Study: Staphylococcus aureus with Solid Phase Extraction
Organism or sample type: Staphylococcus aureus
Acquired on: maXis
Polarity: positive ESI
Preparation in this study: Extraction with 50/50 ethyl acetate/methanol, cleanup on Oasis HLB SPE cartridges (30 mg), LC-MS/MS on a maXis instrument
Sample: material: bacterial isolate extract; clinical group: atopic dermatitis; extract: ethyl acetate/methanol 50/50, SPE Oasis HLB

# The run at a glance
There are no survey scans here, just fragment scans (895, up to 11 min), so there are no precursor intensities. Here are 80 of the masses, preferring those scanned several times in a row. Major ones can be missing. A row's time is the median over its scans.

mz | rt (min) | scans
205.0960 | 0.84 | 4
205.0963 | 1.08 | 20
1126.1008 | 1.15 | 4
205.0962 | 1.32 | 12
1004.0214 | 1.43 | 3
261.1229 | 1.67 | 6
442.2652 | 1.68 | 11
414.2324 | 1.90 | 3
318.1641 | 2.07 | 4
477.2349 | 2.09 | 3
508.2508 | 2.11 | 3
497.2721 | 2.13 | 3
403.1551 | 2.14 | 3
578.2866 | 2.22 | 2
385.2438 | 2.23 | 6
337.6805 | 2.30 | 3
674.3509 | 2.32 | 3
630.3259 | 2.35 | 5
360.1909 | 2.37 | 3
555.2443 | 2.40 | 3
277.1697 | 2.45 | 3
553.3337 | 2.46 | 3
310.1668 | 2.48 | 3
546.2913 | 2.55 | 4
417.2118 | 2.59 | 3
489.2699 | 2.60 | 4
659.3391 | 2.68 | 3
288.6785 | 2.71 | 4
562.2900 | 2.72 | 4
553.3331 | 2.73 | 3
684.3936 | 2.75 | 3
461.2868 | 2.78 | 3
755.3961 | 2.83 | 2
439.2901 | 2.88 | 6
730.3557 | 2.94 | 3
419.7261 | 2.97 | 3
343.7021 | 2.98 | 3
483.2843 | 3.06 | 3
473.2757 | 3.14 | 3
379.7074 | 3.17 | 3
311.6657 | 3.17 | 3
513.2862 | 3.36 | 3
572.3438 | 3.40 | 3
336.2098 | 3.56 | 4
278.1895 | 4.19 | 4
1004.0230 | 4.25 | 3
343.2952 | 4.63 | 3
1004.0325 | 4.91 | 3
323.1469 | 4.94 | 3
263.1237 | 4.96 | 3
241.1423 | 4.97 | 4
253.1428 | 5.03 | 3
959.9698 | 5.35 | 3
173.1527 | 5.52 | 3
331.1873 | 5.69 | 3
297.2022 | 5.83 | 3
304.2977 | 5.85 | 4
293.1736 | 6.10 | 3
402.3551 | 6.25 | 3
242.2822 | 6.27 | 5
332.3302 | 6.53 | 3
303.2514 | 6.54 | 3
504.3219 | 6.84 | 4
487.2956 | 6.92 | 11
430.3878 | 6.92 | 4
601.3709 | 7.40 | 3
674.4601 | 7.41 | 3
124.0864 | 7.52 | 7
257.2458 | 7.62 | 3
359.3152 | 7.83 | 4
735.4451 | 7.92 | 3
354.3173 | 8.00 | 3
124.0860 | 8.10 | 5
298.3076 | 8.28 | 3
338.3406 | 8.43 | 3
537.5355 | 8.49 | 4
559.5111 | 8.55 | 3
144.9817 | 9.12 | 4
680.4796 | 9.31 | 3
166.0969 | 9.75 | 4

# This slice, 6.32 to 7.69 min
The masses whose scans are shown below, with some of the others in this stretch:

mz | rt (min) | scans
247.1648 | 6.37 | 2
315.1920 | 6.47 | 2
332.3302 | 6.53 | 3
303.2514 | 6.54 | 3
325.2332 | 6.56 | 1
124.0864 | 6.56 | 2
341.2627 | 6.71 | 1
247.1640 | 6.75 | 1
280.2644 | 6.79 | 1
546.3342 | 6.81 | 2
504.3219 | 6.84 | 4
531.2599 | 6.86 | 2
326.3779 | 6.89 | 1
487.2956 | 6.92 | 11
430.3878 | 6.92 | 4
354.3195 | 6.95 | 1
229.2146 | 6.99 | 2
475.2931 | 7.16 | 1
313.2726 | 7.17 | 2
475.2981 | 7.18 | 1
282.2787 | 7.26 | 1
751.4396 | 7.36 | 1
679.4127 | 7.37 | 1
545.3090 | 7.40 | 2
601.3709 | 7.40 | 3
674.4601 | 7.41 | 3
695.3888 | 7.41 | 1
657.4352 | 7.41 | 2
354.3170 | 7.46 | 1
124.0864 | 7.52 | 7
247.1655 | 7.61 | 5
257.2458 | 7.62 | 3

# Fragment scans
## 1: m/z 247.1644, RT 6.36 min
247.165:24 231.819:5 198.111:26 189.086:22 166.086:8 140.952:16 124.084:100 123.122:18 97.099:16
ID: Best ion formula, uncertain: C12H19N6+. A better scan would help confirm this. Much of the strong signal is not assigned to this ion.

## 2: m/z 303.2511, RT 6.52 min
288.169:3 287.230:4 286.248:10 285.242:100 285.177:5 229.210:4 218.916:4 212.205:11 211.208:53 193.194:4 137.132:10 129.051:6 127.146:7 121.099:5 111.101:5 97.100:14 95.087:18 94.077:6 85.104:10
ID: A weak lead: MG 14:0, C17H34O4, [M+H]+. (p = 0.53).
Peaks: 285.242: C17H33O3+ | 193.194: C14H25+ | 137.132: C10H17+ | 121.099: C9H13+ | 97.100: C7H13+ | 95.087: C7H11+

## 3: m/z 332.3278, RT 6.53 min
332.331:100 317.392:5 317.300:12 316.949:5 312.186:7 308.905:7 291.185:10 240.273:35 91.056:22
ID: Tentatively Benzyl-dimethyl-tetradecylammonium, CCCCCCCCCCCCCC[N+](C)(C)Cc1ccccc1 or a related isomer (C23H42N, [M]+).

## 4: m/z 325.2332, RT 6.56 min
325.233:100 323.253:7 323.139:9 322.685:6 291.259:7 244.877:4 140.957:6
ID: Comes out with scan 2, and together they fit one molecule, C17H34O4, as [M+H]+ there and [M+Na]+ here. So this ion is probably C17H34NaO4+.

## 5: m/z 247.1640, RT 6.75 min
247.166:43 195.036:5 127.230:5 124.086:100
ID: Best ion formula, uncertain: C12H19N6+. A better scan would help confirm this. (p = 0.83).
Peaks: 247.166: precursor | 124.086: C6H10N3+

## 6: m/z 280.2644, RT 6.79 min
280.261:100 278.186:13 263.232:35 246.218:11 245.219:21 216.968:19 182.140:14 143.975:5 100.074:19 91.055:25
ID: The ion is C18H34NO+. A better scan would help confirm this.

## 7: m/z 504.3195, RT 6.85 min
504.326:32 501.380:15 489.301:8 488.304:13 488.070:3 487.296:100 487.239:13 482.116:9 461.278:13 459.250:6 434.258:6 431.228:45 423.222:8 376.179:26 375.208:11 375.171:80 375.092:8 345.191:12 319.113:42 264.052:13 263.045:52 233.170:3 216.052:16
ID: Best ion formula, uncertain: C29H47NO4P+. (p = 0.57).
Ranked candidates for C29H43O4P [M+NH4]+: CC(C)(C)c1cc2c(c(C(C)(C)C)c1)OP(=O)(O)Oc1c(cc(C(C)(C)C)cc1C(C)(C)C)C2: 47% | something else: 53%
Peaks: 504.326: precursor | 487.296: C29H44O4P+ | 461.278: C27H42O4P+ | 375.208: C22H32O3P+ | 375.171: C21H28O4P+ | 263.045: C13H12O4P+

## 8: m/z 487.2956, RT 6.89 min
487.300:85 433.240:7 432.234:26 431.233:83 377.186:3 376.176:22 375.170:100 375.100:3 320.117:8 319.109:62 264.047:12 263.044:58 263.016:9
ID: Tentatively CC(C)(C)c1cc2c(c(C(C)(C)C)c1)OP(=O)(O)Oc1c(cc(C(C)(C)C)cc1C(C)(C)C)C2 (C29H43O4P, [M+H]+). (p = 0.55).
Ranked candidates for C29H43O4P [M+H]+: CC(C)(C)c1cc2c(c(C(C)(C)C)c1)OP(=O)(O)Oc1c(cc(C(C)(C)C)cc1C(C)(C)C)C2: 55% | COP1(=O)Oc2c(cc(C(C)(C)C)cc2C(C)(C)C)-c2cc(C(C)(C)C)cc(C(C)(C)C)c2O1: 3% | CC(C)(C)c1cc(C(C)(C)C)c2cc1Cc1cc(c(C(C)(C)C)cc1C(C)(C)C)OP(=O)(O)O2: 3% | something else: 39%
Peaks: 487.300: precursor | 431.233: C25H36O4P+ | 375.170: C21H28O4P+ | 319.109: C17H20O4P+ | 263.044: C13H12O4P+

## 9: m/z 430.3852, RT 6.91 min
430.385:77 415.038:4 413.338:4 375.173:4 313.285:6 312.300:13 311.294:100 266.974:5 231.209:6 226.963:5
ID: Best ion formula, uncertain: C25H52NO4+. (p = 0.87).
Ranked candidates for C25H52NO4 [M]+: bis(2-hydroxyethyl)-methyl-(2-octadecanoyloxyethyl)azanium, CCCCCCCCCCCCCCCCCC(=O)OCC[N+](C)(CCO)CCO: 45% | something else: 55%
Peaks: 430.385: precursor | 313.285: C23H37+ | 311.294: C20H39O2+ | 231.209: C17H27+

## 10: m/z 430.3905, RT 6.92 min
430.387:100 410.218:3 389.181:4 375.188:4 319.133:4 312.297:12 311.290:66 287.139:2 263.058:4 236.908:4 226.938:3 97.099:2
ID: Best ion formula, uncertain: C25H52NO4+. A better scan would help confirm this. (p = 0.72).
Peaks: 430.387: precursor | 311.290: C20H39O2+

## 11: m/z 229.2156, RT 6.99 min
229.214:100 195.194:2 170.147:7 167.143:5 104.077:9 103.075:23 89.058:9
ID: C14H29O2+; most likely C14H28O2 as [M+H]+. No structure assigned. (p = 0.92).
Ranked candidates for C14H28O2 [M+H]+: Ethyl dodecanoate, CCCCCCCCCCCC(=O)OCC: 43% | Dodecyl acetate, CCCCCCCCCCCCOC(C)=O: 9% | 7-methyloctyl pentanoate, CCCCC(=O)OCCCCCCC(C)C: 5% | Nonyl isovalerate, CCCCCCCCCOC(=O)CC(C)C: 4% | something else: 39%
Peaks: 229.214: precursor | 167.143: C11H19O+ | 103.075: C5H11O2+

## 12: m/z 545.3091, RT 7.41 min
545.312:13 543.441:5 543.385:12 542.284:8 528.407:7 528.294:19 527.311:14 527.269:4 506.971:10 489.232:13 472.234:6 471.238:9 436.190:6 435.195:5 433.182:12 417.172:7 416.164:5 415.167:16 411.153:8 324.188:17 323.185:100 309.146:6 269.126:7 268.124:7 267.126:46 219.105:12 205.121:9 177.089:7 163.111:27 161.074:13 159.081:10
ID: Best ion formula, uncertain: C31H45O8+. A better scan would help confirm this. Much of the strong signal is not assigned to this ion.

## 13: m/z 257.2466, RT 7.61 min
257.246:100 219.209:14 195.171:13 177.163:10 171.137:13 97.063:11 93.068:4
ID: C16H33O2+; most likely C16H32O2 as [M+H]+. No structure assigned. (p = 0.74).
Ranked candidates for C16H32O2 [M+H]+: Methyl pentadecanoate, CCCCCCCCCCCCCCC(=O)OC: 32% | something else: 68%
Peaks: 257.246: precursor | 177.163: C13H21+ | 171.137: C10H19O2+ | 97.063: C6H9O+ | 93.068: C7H9+

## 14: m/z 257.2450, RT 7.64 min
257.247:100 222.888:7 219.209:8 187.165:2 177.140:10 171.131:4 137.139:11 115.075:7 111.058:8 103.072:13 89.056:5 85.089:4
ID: Best ion formula, uncertain: C16H33O2+. A better scan would help confirm this.

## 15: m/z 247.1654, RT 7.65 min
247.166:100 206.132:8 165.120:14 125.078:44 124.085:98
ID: Best ion formula, uncertain: C12H19N6+. A better scan would help confirm this. Much of the strong signal is not assigned to this ion.

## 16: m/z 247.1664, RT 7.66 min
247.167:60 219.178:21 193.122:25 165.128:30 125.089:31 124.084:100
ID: Best ion formula, uncertain: C12H19N6+. A better scan would help confirm this. Much of the strong signal is not assigned to this ion.

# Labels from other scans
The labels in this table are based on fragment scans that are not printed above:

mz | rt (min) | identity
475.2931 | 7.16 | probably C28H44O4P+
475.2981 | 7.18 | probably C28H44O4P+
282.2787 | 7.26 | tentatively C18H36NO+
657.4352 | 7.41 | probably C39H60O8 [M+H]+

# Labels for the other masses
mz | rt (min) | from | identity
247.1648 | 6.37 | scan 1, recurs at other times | tentatively C12H19N6+ (the spectrum may be mixed) (perhaps background, or a peak's tail)
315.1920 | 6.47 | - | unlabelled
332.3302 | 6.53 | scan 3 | tentatively Benzyl-dimethyl-tetradecylammonium or an isomer, C23H42N [M]+, usually a lab contaminant
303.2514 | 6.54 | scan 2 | tentatively MG 14:0, C17H34O4 [M+H]+
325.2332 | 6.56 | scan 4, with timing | probably [M+Na]+ of the molecule that gives 303.2514 (tentatively MG 14:0)
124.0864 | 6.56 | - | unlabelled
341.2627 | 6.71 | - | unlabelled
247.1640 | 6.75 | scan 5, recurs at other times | tentatively C12H19N6+ (perhaps background, or a peak's tail)
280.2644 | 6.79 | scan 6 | probably C18H34NO+
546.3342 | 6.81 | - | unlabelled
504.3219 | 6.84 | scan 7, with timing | probably [M+NH4]+ of the molecule that gives 487.2956 (C29H43O4P), usually a lab contaminant
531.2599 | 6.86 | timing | probably [M+2Na-H]+ of the molecule that gives 487.2956 (C29H43O4P), usually a lab contaminant
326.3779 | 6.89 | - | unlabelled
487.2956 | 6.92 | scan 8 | tentatively CC(C)(C)c1cc2c(c(C(C)(C)C)c1)OP(=O)(O)Oc1c(cc(C(C)(C)C)cc1C(C)(C)C)C2, C29H43O4P [M+H]+, usually a lab contaminant
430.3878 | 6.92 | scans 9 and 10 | tentatively C25H52NO4+
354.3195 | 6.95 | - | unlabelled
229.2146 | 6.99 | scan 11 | probably C14H28O2 [M+H]+
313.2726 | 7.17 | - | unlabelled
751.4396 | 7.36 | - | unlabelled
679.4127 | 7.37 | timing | probably [M+Na]+ of the molecule that gives 657.4352 (C39H60O8)
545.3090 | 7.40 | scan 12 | tentatively C31H45O8+ (the spectrum may be mixed)
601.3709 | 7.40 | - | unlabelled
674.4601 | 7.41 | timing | probably [M+NH4]+ of the molecule that gives 657.4352 (C39H60O8)
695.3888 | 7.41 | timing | probably [M+K]+ of the molecule that gives 657.4352 (C39H60O8)
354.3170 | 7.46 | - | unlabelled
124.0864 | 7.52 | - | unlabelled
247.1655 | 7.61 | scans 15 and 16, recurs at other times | tentatively C12H19N6+ (the spectrum may be mixed) (perhaps background, or a peak's tail)
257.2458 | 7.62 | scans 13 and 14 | probably C16H32O2 [M+H]+

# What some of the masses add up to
- At 6.54 min, 2 masses probably come from one molecule, tentatively MG 14:0 (C17H34O4): 303.2514 [M+H]+ and 325.2332 [M+Na]+.
- At 6.92 min, 3 masses probably come from one molecule, tentatively CC(C)(C)c1cc2c(c(C(C)(C)C)c1)OP(=O)(O)Oc1c(cc(C(C)(C)C)cc1C(C)(C)C)C2 (C29H43O4P), usually a lab contaminant: 487.2956 [M+H]+, 504.3219 [M+NH4]+ and 531.2599 [M+2Na-H]+.
- At 7.41 min, 4 masses probably come from one molecule, C39H60O8: 657.4352 [M+H]+, 679.4127 [M+Na]+, 674.4601 [M+NH4]+ and 695.3888 [M+K]+.